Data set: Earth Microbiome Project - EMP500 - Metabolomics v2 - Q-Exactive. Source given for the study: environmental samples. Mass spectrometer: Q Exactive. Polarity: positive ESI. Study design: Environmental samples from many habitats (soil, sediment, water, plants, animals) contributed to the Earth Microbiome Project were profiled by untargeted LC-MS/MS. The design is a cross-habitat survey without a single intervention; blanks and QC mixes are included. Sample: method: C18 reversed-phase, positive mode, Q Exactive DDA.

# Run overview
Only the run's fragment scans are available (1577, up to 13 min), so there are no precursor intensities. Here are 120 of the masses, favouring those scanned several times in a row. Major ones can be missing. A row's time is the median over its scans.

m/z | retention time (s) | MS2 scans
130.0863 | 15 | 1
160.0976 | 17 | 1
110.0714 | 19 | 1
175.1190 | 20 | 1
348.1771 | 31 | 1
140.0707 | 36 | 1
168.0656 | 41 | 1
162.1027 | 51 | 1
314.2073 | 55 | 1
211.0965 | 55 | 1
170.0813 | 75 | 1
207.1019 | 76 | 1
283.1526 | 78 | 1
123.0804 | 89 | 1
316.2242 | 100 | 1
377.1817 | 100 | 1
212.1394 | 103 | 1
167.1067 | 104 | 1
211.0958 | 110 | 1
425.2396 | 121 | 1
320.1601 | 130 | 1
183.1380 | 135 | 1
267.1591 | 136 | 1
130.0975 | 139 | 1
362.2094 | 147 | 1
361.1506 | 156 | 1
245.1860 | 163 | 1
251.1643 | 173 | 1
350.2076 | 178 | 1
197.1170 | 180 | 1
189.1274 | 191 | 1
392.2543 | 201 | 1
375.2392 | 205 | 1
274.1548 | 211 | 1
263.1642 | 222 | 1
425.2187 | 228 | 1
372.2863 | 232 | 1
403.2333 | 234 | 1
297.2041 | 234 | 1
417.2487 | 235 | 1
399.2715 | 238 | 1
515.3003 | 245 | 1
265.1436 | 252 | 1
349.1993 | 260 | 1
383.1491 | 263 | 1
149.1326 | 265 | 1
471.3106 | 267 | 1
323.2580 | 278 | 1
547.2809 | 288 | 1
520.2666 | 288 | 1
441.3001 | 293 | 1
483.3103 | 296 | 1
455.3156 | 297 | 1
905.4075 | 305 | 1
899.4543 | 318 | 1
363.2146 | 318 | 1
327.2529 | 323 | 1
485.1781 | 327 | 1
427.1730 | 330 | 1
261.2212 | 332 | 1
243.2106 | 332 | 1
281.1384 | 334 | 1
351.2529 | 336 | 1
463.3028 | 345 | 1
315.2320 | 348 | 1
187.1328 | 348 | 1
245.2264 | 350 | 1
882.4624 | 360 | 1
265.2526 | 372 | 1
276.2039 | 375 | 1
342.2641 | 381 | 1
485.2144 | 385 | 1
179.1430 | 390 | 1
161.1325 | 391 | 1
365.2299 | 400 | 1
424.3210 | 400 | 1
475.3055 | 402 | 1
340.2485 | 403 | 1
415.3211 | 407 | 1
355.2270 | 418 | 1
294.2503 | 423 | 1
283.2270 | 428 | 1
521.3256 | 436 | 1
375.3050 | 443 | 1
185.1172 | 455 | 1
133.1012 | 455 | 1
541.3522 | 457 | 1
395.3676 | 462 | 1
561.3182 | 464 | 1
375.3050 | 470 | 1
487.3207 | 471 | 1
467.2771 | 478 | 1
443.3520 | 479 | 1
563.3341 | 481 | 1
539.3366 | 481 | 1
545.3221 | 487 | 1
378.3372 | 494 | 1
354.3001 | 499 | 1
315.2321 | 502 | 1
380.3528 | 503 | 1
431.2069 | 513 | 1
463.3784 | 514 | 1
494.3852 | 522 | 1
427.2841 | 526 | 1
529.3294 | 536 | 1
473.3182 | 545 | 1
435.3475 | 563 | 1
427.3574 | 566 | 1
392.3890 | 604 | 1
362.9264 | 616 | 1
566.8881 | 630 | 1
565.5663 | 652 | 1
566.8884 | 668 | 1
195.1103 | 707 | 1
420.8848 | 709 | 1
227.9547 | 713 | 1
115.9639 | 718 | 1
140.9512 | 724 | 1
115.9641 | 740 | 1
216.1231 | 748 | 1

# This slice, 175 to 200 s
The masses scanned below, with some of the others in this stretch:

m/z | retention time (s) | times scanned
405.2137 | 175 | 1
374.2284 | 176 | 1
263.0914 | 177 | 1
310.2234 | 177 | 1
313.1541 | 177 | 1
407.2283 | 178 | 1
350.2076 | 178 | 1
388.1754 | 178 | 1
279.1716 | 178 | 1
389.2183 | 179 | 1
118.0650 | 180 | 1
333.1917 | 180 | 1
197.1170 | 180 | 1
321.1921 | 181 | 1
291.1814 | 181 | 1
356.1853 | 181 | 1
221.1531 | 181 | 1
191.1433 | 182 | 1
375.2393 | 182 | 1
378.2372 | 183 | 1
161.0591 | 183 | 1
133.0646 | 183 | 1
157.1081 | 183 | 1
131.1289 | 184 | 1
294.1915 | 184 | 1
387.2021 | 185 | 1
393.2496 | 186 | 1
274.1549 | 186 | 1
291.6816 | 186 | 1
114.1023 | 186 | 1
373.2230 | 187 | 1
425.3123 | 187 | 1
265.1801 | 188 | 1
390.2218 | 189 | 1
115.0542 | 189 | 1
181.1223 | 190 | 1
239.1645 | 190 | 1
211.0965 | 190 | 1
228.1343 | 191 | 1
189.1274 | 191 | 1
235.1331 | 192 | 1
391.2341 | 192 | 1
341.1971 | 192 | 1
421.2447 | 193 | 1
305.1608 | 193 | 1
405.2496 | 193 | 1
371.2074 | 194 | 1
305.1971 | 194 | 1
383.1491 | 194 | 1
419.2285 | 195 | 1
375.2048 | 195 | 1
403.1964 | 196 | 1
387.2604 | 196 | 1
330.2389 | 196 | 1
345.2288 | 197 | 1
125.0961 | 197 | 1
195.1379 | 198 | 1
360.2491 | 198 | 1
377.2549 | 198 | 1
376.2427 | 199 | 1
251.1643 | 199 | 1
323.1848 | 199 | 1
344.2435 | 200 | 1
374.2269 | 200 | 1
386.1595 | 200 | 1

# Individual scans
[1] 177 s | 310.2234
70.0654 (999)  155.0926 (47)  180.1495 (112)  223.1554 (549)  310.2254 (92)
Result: Small ions: 70.0654 C4H8N+. Commonly read as 70.0654 (proline immonium), though other structures fit.

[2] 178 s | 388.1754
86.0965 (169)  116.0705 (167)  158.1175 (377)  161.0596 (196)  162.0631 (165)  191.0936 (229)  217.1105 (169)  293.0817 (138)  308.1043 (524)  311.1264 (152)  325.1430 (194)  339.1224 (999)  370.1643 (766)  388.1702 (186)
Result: C21H26NO6+; most likely C21H25NO6 as [M+H]+. No structure assigned. (p = 0.97).
Annotated peaks:
  370.1643 C21H24NO5+
  339.1224 C20H19O5+
  325.1430 C20H21O4+
  308.1043 C19H16O4+•
  293.0817 C18H13O4+
  217.1105 C13H15NO2+•
  191.0936 C11H13NO2+•
  161.0596 C10H9O2+
  158.1175 C8H16NO2+
  116.0705 C5H10NO2+
  86.0965 C5H12N+

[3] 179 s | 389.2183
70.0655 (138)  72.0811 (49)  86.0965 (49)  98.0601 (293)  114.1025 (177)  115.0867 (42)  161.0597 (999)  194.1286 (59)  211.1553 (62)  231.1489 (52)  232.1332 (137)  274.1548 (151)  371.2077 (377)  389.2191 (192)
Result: C20H29N4O4+; most likely C20H28N4O4 as [M+H]+. No structure assigned. (p = 0.83). Class: Cinnamic acids and derivatives.
Annotated peaks:
  389.2191 precursor
  371.2077 C20H27N4O3+
  274.1548 C15H20N3O2+
  232.1332 C14H18NO2+
  231.1489 C14H19N2O+
  211.1553 C10H19N4O+
  194.1286 C10H16N3O+
  161.0597 C10H9O2+
  115.0867 C5H11N2O+
  114.1025 C5H12N3+
  98.0601 C5H8NO+
  86.0965 C5H12N+
  72.0811 C4H10N+
  70.0655 C4H8N+

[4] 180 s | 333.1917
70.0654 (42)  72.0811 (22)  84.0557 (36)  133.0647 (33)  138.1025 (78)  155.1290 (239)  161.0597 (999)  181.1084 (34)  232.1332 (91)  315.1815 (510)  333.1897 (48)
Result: C17H25N4O3+; most likely C17H24N4O3 as [M+H]+. No structure assigned. A better scan would help confirm this. (p = 0.78).
Annotated peaks:
  333.1897 precursor
  315.1815 C17H23N4O2+
  232.1332 C14H18NO2+
  161.0597 C10H9O2+
  155.1290 C7H15N4+
  138.1025 C7H12N3+
  70.0654 C4H8N+

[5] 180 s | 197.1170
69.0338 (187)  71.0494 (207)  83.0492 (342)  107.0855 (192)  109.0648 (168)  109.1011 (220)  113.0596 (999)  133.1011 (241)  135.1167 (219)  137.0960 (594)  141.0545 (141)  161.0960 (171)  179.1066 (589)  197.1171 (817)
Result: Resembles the [M+H-H2O]+ spectrum of 3-hydroxy-4-decenoic acid (CCCCCC=CC(O)CC(=O)O, m/z 169.1223); the precursor differs by +CO. (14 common, 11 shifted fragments) That gives C11H17O3+. The scaffold is a hypothesis.
Annotated peaks:
  197.1171 precursor
  179.1066 C11H15O2+
  161.0960 C11H13O+
  141.0545 C7H9O3+
  137.0960 C9H13O+
  113.0596 C6H9O2+
  109.1011 C8H13+
  109.0648 C7H9O+
  107.0855 C8H11+
  83.0492 C5H7O+
  71.0494 C4H7O+
  69.0338 C4H5O+

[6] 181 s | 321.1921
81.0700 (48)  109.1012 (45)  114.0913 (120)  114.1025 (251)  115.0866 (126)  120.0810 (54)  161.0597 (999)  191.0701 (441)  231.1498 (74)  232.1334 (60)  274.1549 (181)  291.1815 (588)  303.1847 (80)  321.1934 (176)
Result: C16H25N4O3+; most likely C16H24N4O3 as [M+H]+. No structure assigned. (p = 0.80).
Annotated peaks:
  321.1934 precursor
  291.1815 C15H23N4O2+
  274.1549 C15H20N3O2+
  232.1334 C14H18NO2+
  231.1498 C14H19N2O+
  191.0701 C11H11O3+
  161.0597 C10H9O2+
  120.0810 C8H10N+
  115.0866 C5H11N2O+
  114.1025 C5H12N3+
  114.0913 C6H12NO+
  109.1012 C8H13+
  81.0700 C6H9+
Possible structures for C16H24N4O3 [M+H]+ (probability):
  COc1ccc(C=CC(=O)NCCCCN=C(N)N)cc1OC (0.14)
  not listed (0.86)

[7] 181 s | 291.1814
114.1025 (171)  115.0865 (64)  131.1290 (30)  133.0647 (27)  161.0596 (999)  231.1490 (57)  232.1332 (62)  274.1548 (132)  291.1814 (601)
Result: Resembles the [M+H]+ spectrum of Coumaroyl agmatine (NC(N)=NCCCCNC(=O)C=Cc1ccc(O)cc1, m/z 277.1659); the precursor differs by +CH2. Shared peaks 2, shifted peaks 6. So [M+H]+ of C15H22N4O2. Probably one more CH2 (methylated form or homolog); the site is not known. The formula is firmer than the structure.
Annotated peaks:
  291.1814 precursor
  274.1548 C15H20N3O2+
  232.1332 C14H18NO2+
  231.1490 C14H19N2O+
  161.0596 C10H9O2+
  133.0647 C9H9O+
  131.1290 C5H15N4+
  115.0865 C5H11N2O+
  114.1025 C5H12N3+

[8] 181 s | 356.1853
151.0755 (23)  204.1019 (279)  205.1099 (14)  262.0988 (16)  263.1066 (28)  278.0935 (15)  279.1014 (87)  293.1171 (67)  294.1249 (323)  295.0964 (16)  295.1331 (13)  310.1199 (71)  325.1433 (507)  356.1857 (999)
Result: Ion formula C21H26NO4+; adduct and structure open. (p = 1.00). Class: Aporphines.
Annotated peaks:
  356.1857 precursor
  325.1433 C20H21O4+
  310.1199 C19H18O4+•
  294.1249 C19H18O3+•
  293.1171 C19H17O3+
  279.1014 C18H15O3+
  263.1066 C18H15O2+
  204.1019 C12H14NO2+
  151.0755 C9H11O2+

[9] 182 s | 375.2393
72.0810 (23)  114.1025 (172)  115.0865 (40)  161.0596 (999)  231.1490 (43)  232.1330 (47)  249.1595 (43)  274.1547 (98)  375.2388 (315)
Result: C20H31N4O3+; most likely C20H30N4O3 as [M+H]+. No structure assigned. (p = 0.92). Class: Cinnamic acids and derivatives.
Annotated peaks:
  375.2388 precursor
  274.1547 C15H20N3O2+
  249.1595 C14H21N2O2+
  232.1330 C14H18NO2+
  231.1490 C14H19N2O+
  161.0596 C10H9O2+
  115.0865 C5H11N2O+
  114.1025 C5H12N3+
Possible structures for C20H30N4O3 [M+H]+ (probability):
  COc1ccc(C=CC(=O)NCCCCNC(=N)NCC2OC2(C)C)cc1 (in silico) (0.12)
  COc1ccc(C=CC(=O)NCCCCNC(=N)NCC=C(C)CO)cc1 (in silico) (0.03)
  not listed (0.85)

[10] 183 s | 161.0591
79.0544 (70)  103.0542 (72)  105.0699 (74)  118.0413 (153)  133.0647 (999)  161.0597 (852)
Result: Ion formula C10H9O2+; adduct and structure open. (p = 0.99).
Annotated peaks:
  161.0597 precursor
  133.0647 C9H9O+
  118.0413 C8H6O+•
  105.0699 C8H9+
  103.0542 C8H7+
  79.0544 C6H7+

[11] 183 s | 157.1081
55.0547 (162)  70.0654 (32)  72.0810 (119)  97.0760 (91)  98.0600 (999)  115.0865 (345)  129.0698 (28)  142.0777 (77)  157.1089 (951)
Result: Ion formula C6H13N4O+; adduct and structure open. (p = 1.00).
Annotated peaks:
  157.1089 precursor
  115.0865 C5H11N2O+
  98.0600 C5H8NO+
  97.0760 C5H9N2+
  72.0810 C4H10N+
  55.0547 C4H7+

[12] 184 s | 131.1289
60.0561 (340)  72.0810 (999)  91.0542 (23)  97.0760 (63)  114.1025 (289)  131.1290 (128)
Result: Ion formula C5H15N4+; adduct and structure open. (p = 1.00). Class: Organonitrogen compounds.
Annotated peaks:
  131.1290 precursor
  114.1025 C5H12N3+
  72.0810 C4H10N+

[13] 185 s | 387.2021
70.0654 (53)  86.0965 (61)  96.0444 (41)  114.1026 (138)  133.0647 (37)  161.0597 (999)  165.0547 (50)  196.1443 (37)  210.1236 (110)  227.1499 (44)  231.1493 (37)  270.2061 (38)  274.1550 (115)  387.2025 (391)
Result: Ranked ion formulas (unconfirmed): C20H27N4O4+ 0.57. Top candidate: [M+H]+ of C20H26N4O4. If C20H27N4O4+: peaks explained: 274.1550 C15H20N3O2+, 227.1499 C10H19N4O2+, 210.1236 C10H16N3O2+, 165.0547 C9H9O3+, 161.0597 C10H9O2+, 114.1026 C5H12N3+, 96.0444 C5H6NO+, 86.0965 C5H12N+, 70.0654 C4H8N+.

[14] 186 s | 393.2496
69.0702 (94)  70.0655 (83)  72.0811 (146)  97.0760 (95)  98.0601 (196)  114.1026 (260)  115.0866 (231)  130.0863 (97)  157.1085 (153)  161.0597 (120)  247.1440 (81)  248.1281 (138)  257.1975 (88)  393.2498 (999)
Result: C20H33N4O4+; most likely C20H32N4O4 as [M+H]+. No structure assigned. (p = 0.82).
Annotated peaks:
  393.2498 precursor
  257.1975 C12H25N4O2+
  248.1281 C14H18NO3+
  247.1440 C14H19N2O2+
  161.0597 C10H9O2+
  157.1085 C6H13N4O+
  130.0863 C6H12NO2+
  115.0866 C5H11N2O+
  114.1026 C5H12N3+
  98.0601 C5H8NO+
  97.0760 C5H9N2+
  72.0811 C4H10N+
  70.0655 C4H8N+
  69.0702 C5H9+

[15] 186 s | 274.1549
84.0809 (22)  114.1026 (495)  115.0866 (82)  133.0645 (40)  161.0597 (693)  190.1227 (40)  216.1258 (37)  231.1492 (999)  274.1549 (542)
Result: Appears at about the same time as scan 7, and together they fit one molecule, C15H22N4O2, as [M+H]+ there and [M+H-NH3]+ here. The ion is then C15H20N3O2+.
Annotated peaks:
  274.1549 precursor
  231.1492 C14H19N2O+
  161.0597 C10H9O2+
  115.0866 C5H11N2O+
  114.1026 C5H12N3+

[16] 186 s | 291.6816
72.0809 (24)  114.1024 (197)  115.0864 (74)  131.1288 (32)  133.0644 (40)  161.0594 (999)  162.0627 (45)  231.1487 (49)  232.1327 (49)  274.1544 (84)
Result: Not annotated.

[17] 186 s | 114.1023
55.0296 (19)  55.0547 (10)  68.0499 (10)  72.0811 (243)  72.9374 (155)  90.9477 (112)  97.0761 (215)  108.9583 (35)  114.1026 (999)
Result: C5H12N3+; most likely C5H11N3 as [M+H]+. No structure assigned. (p = 0.93).
Annotated peaks:
  114.1026 precursor
  97.0761 C5H9N2+
  72.0811 C4H10N+
  68.0499 C4H6N+
  55.0296 C2H3N2+

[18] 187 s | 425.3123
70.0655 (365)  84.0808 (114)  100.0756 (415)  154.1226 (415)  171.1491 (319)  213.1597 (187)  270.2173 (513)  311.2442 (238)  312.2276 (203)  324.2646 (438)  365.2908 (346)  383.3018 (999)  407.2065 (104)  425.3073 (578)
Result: Ranked ion formulas (unconfirmed): C22H41N4O4+ 0.56. Top candidate: [M+H]+ of C22H40N4O4. If C22H41N4O4+: fragment formulas: 383.3018 C20H39N4O3+, 365.2908 C20H37N4O2+, 324.2646 C18H34N3O2+, 312.2276 C16H30N3O3+, 311.2442 C16H31N4O2+, 270.2173 C14H28N3O2+, 213.1597 C11H21N2O2+, 171.1491 C9H19N2O+, 154.1226 C9H16NO+, 100.0756 C5H10NO+, 84.0808 C5H10N+, 70.0655 C4H8N+. Neutral losses: C2H2O to 383.3018, C2H4O2 to 365.2908.

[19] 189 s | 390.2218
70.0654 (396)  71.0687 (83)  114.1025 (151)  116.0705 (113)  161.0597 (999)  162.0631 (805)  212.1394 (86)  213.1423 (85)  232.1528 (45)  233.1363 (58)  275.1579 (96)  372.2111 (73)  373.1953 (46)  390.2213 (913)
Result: Small ions: 116.0705 C5H10NO2+, 114.1025 C5H12N3+, 70.0654 C4H8N+. Commonly read as 70.0654 (proline immonium), though other structures fit.

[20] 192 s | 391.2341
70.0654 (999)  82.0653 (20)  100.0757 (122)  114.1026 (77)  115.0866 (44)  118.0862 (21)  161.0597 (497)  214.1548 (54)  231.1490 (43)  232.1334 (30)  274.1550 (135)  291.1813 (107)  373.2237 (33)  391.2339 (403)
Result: C20H31N4O4+; most likely C20H30N4O4 as [M+H]+. No structure assigned. (p = 0.90).
Annotated peaks:
  391.2339 precursor
  291.1813 C15H23N4O2+
  274.1550 C15H20N3O2+
  231.1490 C14H19N2O+
  214.1548 C10H20N3O2+
  161.0597 C10H9O2+
  115.0866 C5H11N2O+
  114.1026 C5H12N3+
  100.0757 C5H10NO+
  70.0654 C4H8N+
Possible structures for C20H30N4O4 [M+H]+ (probability):
  COc1ccc(C=CC(=O)NCCCCNC(=N)NCC2OC2(C)CO)cc1 (in silico) (0.15)
  not listed (0.85)

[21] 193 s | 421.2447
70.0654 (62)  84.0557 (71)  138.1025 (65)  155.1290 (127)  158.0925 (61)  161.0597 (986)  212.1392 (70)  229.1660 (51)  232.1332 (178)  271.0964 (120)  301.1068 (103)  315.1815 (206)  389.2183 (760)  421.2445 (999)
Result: C21H33N4O5+; most likely C21H32N4O5 as [M+H]+. No structure assigned. (p = 0.94).
Annotated peaks:
  421.2445 precursor
  389.2183 C20H29N4O4+
  315.1815 C17H23N4O2+
  232.1332 C14H18NO2+
  229.1660 C10H21N4O2+
  212.1392 C10H18N3O2+
  161.0597 C10H9O2+
  158.0925 C6H12N3O2+
  155.1290 C7H15N4+
  138.1025 C7H12N3+
  84.0557 C3H6N3+
  70.0654 C4H8N+

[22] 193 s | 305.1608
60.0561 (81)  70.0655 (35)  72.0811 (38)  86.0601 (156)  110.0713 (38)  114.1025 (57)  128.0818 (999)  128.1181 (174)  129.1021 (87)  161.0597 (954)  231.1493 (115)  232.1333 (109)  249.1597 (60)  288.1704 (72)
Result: Ranked ion formulas (unconfirmed): C15H21N4O3+ 0.71. Top candidate: [M+H]+ of C15H20N4O3. If C15H21N4O3+: fragments: 249.1597 C14H21N2O2+, 232.1333 C14H18NO2+, 231.1493 C14H19N2O+, 161.0597 C10H9O2+, 129.1021 C6H13N2O+, 128.1181 C6H14N3+, 128.0818 C5H10N3O+, 114.1025 C5H12N3+, 86.0601 C4H8NO+.

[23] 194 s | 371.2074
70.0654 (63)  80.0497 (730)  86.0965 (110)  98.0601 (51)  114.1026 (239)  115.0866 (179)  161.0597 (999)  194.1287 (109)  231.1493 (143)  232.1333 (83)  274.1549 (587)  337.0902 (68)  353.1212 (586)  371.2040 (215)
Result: C20H27N4O3+; most likely C20H26N4O3 as [M+H]+. No structure assigned. A better scan would help confirm this. (p = 0.72).
Annotated peaks:
  371.2040 precursor
  274.1549 C15H20N3O2+
  232.1333 C14H18NO2+
  231.1493 C14H19N2O+
  194.1287 C10H16N3O+
  161.0597 C10H9O2+
  115.0866 C5H11N2O+
  114.1026 C5H12N3+
  98.0601 C5H8NO+
  86.0965 C5H12N+
  80.0497 C5H6N+
  70.0654 C4H8N+

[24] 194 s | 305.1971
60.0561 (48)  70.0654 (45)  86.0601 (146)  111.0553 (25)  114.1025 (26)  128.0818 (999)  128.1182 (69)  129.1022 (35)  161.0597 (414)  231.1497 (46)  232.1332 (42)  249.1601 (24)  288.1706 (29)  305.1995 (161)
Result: Tentative composition C16H25N4O2+. (p = 0.77).
Annotated peaks:
  305.1995 precursor
  232.1332 C14H18NO2+
  231.1497 C14H19N2O+
  161.0597 C10H9O2+
  128.1182 C6H14N3+
  128.0818 C5H10N3O+
  86.0601 C4H8NO+
  70.0654 C4H8N+

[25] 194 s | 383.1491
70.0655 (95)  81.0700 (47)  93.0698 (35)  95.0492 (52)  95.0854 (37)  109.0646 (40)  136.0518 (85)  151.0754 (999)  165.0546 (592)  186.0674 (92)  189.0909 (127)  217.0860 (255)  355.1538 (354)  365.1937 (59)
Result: Ion formula C22H23O6+; adduct and structure open. (p = 0.99).
Annotated peaks:
  355.1538 C21H23O5+
  217.0860 C13H13O3+
  189.0909 C12H13O2+
  165.0546 C9H9O3+
  151.0754 C9H11O2+
  109.0646 C7H9O+
  95.0492 C6H7O+
  81.0700 C6H9+

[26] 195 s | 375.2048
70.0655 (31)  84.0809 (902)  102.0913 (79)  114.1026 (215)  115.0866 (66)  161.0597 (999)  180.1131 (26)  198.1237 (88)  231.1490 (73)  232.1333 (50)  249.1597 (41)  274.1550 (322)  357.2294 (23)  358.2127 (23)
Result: Small ions: 115.0866 C5H11N2O+, 114.1026 C5H12N3+, 102.0913 C5H12NO+, 84.0809 C5H10N+. Commonly read as 84.0809 (lysine or pipecolate immonium), though other structures fit.

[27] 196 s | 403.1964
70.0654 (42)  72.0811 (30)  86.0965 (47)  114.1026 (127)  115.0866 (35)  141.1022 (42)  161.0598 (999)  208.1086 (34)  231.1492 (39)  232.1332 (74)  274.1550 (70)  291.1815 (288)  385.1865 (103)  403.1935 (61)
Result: Neutral losses: H2O to 385.1865. Small ions: 114.1026 C5H12N3+.

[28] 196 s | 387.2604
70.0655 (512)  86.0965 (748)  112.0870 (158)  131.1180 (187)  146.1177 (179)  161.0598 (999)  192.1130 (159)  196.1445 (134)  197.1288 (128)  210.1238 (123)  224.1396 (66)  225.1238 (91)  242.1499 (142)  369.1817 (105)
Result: Tentative composition C18H35N4O5+. (p = 0.83).
Annotated peaks:
  242.1499 C11H20N3O3+
  225.1238 C11H17N2O3+
  224.1396 C11H18N3O2+
  210.1238 C10H16N3O2+
  197.1288 C10H17N2O2+
  196.1445 C10H18N3O+
  192.1130 C10H14N3O+
  161.0598 C10H9O2+
  146.1177 C7H16NO2+
  131.1180 C6H15N2O+
  112.0870 C5H10N3+
  86.0965 C5H12N+
  70.0655 C4H8N+

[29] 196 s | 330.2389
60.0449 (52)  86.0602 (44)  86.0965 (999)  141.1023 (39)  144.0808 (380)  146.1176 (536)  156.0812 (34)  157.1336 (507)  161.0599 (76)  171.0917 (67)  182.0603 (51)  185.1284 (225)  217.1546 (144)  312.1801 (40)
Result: C16H32N3O4+; most likely C16H31N3O4 as [M+H]+. No structure assigned. (p = 0.92). Class: Polypeptides.
Annotated peaks:
  217.1546 C10H21N2O3+
  185.1284 C9H17N2O2+
  171.0917 C11H11N2+
  161.0599 C10H9O2+
  157.1336 C8H17N2O+
  146.1176 C7H16NO2+
  144.0808 C10H10N+
  86.0965 C5H12N+
  86.0602 C4H8NO+
  60.0449 C2H6NO+

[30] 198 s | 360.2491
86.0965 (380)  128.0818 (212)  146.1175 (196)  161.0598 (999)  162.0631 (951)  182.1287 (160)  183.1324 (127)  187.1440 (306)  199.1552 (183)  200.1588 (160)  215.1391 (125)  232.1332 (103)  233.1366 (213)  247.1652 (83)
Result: C17H34N3O5+; most likely C17H33N3O5 as [M+H]+. No structure assigned. (p = 0.86). Class: Polypeptides. A better scan would help confirm this.
Annotated peaks:
  247.1652 C11H23N2O4+
  232.1332 C14H18NO2+
  215.1391 C10H19N2O3+
  187.1440 C9H19N2O2+
  182.1287 C9H16N3O+
  161.0598 C10H9O2+
  146.1175 C7H16NO2+
  128.0818 C5H10N3O+
  86.0965 C5H12N+

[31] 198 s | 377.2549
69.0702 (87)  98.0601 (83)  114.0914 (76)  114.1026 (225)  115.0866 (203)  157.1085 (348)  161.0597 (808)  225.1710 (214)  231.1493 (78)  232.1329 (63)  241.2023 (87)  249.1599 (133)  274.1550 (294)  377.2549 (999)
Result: Tentative composition C20H33N4O3+. This ion alone may not settle the call. (p = 0.63).
Annotated peaks:
  377.2549 precursor
  274.1550 C15H20N3O2+
  249.1599 C14H21N2O2+
  241.2023 C12H25N4O+
  232.1329 C14H18NO2+
  231.1493 C14H19N2O+
  225.1710 C11H21N4O+
  161.0597 C10H9O2+
  157.1085 C6H13N4O+
  115.0866 C5H11N2O+
  114.1026 C5H12N3+
  114.0914 C6H12NO+
  98.0601 C5H8NO+
  69.0702 C5H9+

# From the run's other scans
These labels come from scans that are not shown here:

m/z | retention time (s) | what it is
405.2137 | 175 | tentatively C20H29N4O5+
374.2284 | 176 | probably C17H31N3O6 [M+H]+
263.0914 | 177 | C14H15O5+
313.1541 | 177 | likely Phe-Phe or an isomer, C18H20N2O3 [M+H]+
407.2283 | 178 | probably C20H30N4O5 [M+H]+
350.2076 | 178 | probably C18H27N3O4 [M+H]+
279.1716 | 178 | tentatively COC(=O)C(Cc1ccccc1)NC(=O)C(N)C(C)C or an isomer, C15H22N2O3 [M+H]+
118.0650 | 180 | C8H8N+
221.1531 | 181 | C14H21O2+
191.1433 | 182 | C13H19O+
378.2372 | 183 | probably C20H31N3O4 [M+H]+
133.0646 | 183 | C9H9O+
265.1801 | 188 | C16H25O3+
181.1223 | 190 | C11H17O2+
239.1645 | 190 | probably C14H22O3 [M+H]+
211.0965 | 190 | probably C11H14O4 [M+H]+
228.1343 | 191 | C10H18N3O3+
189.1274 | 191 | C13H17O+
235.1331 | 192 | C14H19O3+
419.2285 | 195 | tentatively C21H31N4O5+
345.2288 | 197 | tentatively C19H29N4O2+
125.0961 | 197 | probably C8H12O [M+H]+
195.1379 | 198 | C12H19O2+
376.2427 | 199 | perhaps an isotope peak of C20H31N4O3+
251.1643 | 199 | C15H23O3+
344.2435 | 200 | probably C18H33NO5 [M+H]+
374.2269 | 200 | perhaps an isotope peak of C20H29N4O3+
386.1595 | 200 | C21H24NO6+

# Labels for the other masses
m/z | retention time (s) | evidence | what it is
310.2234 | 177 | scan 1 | unknown
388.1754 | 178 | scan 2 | probably C21H25NO6 [M+H]+
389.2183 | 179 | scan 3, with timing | probably [M+H-H2O]+ of the molecule that gives 407.2283 (C20H30N4O5)
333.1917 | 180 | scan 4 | probably C17H24N4O3 [M+H]+
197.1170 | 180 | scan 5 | C11H17O3+
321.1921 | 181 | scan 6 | probably C16H24N4O3 [M+H]+
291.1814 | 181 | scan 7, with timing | probably [M+NH4]+ of the molecule that gives 274.1549 (C15H19N3O2)
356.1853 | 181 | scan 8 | C21H26NO4+
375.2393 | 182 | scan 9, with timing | probably [M+H-H2O]+ of the molecule that gives 393.2496 (C20H32N4O4)
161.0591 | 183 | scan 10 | C10H9O2+
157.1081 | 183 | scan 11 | C6H13N4O+
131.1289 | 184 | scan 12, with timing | probably [M+NH4]+ of the molecule that gives 114.1023 (C5H11N3)
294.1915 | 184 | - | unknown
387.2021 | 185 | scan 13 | unknown
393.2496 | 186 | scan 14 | probably C20H32N4O4 [M+H]+
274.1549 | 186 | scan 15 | probably C15H19N3O2 [M+H]+
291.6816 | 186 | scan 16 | unknown
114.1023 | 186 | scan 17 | probably C5H11N3 [M+H]+
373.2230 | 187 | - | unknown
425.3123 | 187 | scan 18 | unknown
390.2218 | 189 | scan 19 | unknown
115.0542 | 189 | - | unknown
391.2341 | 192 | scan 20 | probably C20H30N4O4 [M+H]+
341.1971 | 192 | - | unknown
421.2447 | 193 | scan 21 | probably C21H32N4O5 [M+H]+
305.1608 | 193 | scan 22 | unknown
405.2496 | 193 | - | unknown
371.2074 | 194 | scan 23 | probably C20H26N4O3 [M+H]+
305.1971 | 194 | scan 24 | tentatively C16H25N4O2+
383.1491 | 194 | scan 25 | C22H23O6+
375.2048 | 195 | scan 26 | unknown
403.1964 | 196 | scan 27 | unknown
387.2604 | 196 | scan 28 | tentatively C18H35N4O5+
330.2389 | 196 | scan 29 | probably C16H31N3O4 [M+H]+
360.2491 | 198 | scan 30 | probably C17H33N3O5 [M+H]+
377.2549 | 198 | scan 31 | tentatively C20H33N4O3+
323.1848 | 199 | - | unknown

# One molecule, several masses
- At 178 s, 2 masses probably come from one molecule, C20H30N4O5: 407.2283 [M+H]+ and 389.2183 [M+H-H2O]+.
- At 186 s, 2 masses probably come from one molecule, C20H32N4O4: 393.2496 [M+H]+ and 375.2393 [M+H-H2O]+.
- At 186 s, 2 masses probably come from one molecule, C15H19N3O2: 274.1549 [M+H]+ and 291.1814 [M+NH4]+.
- At 186 s, 2 masses probably come from one molecule, C5H11N3: 114.1023 [M+H]+ and 131.1289 [M+NH4]+.